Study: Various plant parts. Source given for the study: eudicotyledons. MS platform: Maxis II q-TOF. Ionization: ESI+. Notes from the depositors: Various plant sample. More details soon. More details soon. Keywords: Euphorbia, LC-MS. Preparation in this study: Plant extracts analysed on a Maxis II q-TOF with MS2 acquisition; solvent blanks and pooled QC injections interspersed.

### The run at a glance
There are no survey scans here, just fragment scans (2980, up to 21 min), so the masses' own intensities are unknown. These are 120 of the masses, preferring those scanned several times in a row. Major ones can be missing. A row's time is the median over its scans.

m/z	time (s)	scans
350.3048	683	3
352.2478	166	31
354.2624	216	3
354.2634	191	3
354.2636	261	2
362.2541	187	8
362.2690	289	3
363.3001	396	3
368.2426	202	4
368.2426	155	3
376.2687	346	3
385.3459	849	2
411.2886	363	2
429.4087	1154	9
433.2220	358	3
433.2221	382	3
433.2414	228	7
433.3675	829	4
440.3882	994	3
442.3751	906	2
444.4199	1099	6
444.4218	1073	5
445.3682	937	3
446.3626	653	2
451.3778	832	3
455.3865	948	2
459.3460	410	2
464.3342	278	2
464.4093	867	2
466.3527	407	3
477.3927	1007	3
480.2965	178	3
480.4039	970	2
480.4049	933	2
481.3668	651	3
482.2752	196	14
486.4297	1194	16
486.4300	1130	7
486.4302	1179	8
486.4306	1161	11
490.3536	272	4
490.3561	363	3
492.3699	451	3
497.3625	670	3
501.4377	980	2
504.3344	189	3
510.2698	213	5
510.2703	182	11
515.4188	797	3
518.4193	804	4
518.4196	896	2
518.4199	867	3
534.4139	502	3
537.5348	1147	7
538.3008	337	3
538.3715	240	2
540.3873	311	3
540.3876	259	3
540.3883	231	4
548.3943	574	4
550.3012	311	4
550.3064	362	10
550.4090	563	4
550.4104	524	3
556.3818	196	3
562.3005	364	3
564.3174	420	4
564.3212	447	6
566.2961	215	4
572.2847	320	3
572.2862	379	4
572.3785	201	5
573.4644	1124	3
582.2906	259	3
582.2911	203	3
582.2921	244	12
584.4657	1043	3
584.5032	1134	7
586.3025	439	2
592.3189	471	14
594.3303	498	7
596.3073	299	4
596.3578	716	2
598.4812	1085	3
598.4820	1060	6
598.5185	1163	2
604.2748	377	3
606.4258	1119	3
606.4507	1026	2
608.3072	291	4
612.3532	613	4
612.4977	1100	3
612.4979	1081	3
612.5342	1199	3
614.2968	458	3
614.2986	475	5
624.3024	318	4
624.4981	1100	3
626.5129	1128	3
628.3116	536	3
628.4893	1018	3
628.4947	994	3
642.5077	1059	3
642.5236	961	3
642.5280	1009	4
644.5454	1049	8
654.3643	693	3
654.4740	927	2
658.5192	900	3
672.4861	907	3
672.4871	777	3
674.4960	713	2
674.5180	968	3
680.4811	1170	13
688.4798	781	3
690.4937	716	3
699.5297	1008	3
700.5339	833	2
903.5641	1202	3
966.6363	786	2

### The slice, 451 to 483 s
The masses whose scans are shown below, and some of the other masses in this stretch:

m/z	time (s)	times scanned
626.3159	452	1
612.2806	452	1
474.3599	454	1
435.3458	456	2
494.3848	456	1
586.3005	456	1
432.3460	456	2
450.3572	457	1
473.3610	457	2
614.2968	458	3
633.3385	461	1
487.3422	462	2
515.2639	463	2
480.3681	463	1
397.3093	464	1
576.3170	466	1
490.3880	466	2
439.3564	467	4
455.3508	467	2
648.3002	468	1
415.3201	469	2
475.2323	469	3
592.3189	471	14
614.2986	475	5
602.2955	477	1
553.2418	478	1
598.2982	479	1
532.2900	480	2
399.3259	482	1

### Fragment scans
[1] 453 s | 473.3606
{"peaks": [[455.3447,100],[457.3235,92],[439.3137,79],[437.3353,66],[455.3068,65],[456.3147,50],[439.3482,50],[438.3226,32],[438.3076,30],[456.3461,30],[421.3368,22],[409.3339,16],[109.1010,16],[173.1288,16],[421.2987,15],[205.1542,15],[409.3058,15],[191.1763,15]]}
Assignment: Losses from the precursor: H2O + NH3 to 438.3226, 2 H2O to 437.3353.

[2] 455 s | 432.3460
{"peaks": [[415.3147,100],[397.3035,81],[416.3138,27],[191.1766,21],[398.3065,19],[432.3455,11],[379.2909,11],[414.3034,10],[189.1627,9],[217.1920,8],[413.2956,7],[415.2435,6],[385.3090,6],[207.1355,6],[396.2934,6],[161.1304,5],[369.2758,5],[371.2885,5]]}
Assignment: Ion formula probably C27H46NO3+. This ion alone may not settle the call.

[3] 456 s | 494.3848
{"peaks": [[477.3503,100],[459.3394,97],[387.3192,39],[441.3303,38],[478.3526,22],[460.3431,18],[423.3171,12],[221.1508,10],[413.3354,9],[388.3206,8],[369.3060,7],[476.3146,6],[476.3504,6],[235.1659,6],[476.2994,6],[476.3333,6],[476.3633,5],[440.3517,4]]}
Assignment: Ion formula probably C29H52NO5+. This scan alone may not settle the call. Some main peaks are unassigned, so the spectrum may be mixed.

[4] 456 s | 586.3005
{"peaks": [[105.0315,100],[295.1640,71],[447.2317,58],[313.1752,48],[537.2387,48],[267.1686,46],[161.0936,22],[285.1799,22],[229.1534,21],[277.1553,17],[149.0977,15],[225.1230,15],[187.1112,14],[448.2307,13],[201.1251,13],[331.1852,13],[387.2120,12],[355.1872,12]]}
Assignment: The ion is C32H44NO9+.
Fragment ions: 105.0315: C7H5O+; 187.1112: C13H15O+; 201.1251: C14H17O+; 277.1553: C20H21O+; 355.1872: C22H27O4+; 387.2120: C23H31O5+ (C9H13NO4 lost); 447.2317: C25H35O7+ (C7H9NO2 lost); 448.2307: C24H34NO7+ (C8H10O2 lost)

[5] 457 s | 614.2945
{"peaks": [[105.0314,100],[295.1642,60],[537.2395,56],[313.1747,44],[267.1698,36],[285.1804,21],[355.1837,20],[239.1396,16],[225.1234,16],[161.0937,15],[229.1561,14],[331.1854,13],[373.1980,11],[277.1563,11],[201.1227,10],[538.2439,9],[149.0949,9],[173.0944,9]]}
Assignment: The ion is C33H44NO10+. Likely class: Prenol lipids.
Fragment ions: 105.0314: C7H5O+; 149.0949: C10H13O+; 173.0944: C12H13O+; 229.1561: C16H21O+; 277.1563: C20H21O+; 373.1980: C22H29O5+

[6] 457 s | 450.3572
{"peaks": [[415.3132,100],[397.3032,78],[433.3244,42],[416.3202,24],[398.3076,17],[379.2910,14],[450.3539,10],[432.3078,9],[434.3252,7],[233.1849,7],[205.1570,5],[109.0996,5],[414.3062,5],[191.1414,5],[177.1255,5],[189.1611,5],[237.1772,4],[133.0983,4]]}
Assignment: The ion is C27H48NO4+. This scan alone may not settle the call. Some main peaks are unassigned, so the spectrum may be mixed.

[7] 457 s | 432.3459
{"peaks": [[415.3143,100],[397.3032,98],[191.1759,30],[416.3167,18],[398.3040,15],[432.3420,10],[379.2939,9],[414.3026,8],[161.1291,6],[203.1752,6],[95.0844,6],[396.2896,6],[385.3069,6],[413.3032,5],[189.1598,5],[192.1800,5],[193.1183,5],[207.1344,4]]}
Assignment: Ion formula probably C27H46NO3+. This ion alone may not settle the call.

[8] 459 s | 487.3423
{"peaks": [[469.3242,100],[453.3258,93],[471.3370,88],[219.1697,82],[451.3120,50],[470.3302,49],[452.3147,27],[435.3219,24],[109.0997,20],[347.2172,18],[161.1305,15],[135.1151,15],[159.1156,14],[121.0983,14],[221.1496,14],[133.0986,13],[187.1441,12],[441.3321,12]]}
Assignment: The ion is C30H47O5+. This scan alone may not settle the call. Some main peaks are unassigned, so the spectrum may be mixed.

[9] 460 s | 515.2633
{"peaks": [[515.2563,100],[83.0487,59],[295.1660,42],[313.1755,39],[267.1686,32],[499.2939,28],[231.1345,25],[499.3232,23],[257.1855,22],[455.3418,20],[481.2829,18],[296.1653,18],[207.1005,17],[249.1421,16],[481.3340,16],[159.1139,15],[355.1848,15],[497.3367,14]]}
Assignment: Ion formula probably C29H39O8+. This scan alone may not settle the call.

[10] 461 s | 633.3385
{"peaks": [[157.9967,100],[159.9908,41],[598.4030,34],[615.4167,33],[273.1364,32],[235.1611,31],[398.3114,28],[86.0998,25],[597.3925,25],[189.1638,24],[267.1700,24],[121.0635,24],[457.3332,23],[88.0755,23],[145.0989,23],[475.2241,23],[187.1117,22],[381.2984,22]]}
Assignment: The ion is C33H49N2O10+. This ion alone may not settle the call.
Fragment ions: 88.0755: C4H10NO+; 121.0635: C8H9O+; 187.1117: C13H15O+; 267.1700: C14H23N2O3+; 273.1364: C19H17N2+; 457.3332: C29H45O4+ (C4H4N2O6 lost); 475.2241: C21H35N2O10+ (C12H14 lost)

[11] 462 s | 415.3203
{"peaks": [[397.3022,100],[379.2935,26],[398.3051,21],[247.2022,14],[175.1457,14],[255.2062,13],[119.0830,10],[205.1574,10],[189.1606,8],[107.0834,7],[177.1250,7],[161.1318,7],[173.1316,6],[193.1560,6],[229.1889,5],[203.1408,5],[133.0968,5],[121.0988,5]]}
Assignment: Candidate ion formulas, none certain: C22H43N2O5+, score 0.26.

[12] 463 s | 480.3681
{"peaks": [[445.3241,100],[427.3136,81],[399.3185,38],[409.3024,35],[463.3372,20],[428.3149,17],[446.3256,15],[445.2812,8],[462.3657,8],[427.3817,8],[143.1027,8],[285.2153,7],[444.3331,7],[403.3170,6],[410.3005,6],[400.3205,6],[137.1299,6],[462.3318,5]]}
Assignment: Ion formula probably C28H50NO5+.

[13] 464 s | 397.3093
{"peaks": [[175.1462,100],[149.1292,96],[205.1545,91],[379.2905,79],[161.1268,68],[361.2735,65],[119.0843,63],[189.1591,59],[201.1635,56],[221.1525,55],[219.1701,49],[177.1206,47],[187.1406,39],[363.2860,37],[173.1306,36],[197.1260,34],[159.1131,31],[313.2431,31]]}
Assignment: Not annotated.

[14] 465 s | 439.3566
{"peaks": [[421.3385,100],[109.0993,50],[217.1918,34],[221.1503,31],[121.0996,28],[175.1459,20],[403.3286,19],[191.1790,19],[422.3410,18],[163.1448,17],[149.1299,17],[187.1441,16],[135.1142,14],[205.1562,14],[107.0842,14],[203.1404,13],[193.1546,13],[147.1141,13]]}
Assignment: Candidate ion formulas, none certain: C25H47N2O4+, score 0.08.

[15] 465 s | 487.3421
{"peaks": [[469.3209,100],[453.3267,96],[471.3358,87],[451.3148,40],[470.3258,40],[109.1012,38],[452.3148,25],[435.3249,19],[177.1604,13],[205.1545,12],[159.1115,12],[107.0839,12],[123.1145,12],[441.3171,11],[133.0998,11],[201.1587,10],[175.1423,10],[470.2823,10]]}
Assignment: The ion is C30H47O5+. This ion alone may not settle the call. Some main peaks are unassigned, so the spectrum may be mixed.

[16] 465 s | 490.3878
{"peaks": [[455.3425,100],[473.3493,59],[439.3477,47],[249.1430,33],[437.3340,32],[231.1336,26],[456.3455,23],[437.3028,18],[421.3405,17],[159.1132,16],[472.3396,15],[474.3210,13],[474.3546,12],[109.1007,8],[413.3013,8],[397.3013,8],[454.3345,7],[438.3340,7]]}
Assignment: Ion formula probably C30H52NO4+.

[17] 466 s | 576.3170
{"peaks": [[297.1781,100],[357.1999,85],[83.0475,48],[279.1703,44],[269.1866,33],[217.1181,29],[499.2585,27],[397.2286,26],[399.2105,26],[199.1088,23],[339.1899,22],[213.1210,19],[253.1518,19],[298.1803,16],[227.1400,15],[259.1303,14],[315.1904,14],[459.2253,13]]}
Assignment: The ion is C31H46NO9+. This scan alone may not settle the call.
Fragment ions: 83.0475: C5H7O+; 227.1400: C16H19O+; 259.1303: C16H19O3+; 269.1866: C19H25O+

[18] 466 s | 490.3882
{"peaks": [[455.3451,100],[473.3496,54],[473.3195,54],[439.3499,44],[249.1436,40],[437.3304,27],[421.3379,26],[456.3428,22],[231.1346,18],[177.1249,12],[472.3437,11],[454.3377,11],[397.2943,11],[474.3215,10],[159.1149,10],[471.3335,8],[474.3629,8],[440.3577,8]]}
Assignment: Ion formula probably C30H52NO4+.

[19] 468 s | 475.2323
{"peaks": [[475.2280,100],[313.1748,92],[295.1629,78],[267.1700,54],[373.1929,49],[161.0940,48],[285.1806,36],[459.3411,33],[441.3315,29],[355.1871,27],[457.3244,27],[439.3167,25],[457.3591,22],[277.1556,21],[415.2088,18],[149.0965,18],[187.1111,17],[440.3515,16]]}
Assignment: The ion is C26H35O8+. Some main peaks are unassigned, so the spectrum may be mixed.

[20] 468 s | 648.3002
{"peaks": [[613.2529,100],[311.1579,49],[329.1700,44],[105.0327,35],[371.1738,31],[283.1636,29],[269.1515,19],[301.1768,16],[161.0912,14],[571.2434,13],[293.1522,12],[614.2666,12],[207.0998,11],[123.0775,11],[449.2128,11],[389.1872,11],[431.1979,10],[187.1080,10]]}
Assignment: Ion formula probably C33H46NO12+.
Fragment ions: 105.0327: C7H5O+; 207.0998: C12H15O3+; 269.1515: C18H21O2+; 293.1522: C20H21O2+; 301.1768: C19H25O3+; 449.2128: C24H33O8+ (C9H13NO4 lost)

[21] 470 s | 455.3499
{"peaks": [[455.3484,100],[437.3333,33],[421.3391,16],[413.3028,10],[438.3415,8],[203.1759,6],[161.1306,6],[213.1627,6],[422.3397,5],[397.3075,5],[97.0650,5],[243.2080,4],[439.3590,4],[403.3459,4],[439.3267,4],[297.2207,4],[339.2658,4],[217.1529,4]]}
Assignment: Ion formula probably C30H47O3+.

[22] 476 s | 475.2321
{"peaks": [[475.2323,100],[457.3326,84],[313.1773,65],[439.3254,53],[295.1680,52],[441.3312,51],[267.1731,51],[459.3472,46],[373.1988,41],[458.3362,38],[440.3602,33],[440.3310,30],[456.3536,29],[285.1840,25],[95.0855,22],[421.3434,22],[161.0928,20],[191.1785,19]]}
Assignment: Ion formula probably C26H35O8+. Likely class: Prenol lipids.
Fragment ions: 95.0855: C7H11+; 267.1731: C19H23O+; 285.1840: C19H25O2+ (C7H10O6 lost); 295.1680: C20H23O2+ (C6H12O6 lost); 313.1773: C20H25O3+ (C6H10O5 lost); 373.1988: C22H29O5+ (C4H6O3 lost); 475.2323: C26H35O8+ (precursor)

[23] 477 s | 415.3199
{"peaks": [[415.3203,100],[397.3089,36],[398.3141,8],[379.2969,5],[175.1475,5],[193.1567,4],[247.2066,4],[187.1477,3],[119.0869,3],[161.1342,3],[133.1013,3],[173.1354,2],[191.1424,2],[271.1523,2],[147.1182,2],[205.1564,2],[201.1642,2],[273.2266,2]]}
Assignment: The ion is C27H43O3+.
Fragment ions: 119.0869: C9H11+; 133.1013: C10H13+; 147.1182: C11H15+; 175.1475: C13H19+; 187.1477: C14H19+; 191.1424: C13H19O+; 193.1567: C13H21O+; 201.1642: C15H21+; 205.1564: C14H21O+; 247.2066: C17H27O+ (C10H16O2 lost); 379.2969: C27H39O+ (2 H2O lost); 397.3089: C27H41O2+ (H2O lost); 415.3203: C27H43O3+ (precursor)

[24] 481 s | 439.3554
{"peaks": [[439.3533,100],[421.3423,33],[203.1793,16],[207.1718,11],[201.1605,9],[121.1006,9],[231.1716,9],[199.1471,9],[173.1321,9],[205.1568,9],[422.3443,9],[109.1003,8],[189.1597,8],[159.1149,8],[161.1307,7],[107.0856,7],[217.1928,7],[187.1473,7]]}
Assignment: The ion is C30H47O2+.
Fragment ions: 107.0856: C8H11+; 109.1003: C8H13+; 159.1149: C12H15+; 173.1321: C13H17+; 187.1473: C14H19+; 199.1471: C15H19+; 205.1568: C14H21O+; 207.1718: C14H23O+; 217.1928: C16H25+; 231.1716: C16H23O+; 421.3423: C30H45O+ (H2O lost); 439.3533: C30H47O2+ (precursor)

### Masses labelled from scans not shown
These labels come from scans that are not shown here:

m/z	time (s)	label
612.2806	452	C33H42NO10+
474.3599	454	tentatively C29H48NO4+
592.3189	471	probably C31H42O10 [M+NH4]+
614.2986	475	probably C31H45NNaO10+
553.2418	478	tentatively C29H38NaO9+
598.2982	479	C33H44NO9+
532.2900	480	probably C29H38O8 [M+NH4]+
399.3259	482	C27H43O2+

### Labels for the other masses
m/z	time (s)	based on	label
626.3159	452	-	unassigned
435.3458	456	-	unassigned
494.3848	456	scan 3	tentatively C29H52NO5+ (the spectrum may be mixed)
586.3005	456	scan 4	C32H44NO9+
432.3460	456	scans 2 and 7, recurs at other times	tentatively C27H46NO3+ (perhaps background, or a peak's tail)
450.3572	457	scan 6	probably C27H48NO4+ (the spectrum may be mixed)
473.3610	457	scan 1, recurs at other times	unassigned (perhaps background, or a peak's tail)
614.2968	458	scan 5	C33H44NO10+
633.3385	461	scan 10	probably C33H49N2O10+
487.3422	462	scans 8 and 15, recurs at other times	probably C30H47O5+ (the spectrum may be mixed) (perhaps background, or a peak's tail)
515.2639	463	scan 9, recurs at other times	tentatively C29H39O8+ (perhaps background, or a peak's tail)
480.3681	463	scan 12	tentatively C28H50NO5+
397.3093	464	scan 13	unassigned
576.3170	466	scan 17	probably C31H46NO9+
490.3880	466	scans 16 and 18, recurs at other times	tentatively C30H52NO4+ (perhaps background, or a peak's tail)
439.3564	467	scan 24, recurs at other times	C30H47O2+ (perhaps background, or a peak's tail)
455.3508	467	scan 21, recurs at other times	tentatively C30H47O3+ (perhaps background, or a peak's tail)
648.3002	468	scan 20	tentatively C33H46NO12+
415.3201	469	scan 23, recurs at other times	C27H43O3+ (perhaps background, or a peak's tail)
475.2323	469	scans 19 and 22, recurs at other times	probably C26H35O8+ (the spectrum may be mixed) (perhaps background, or a peak's tail)
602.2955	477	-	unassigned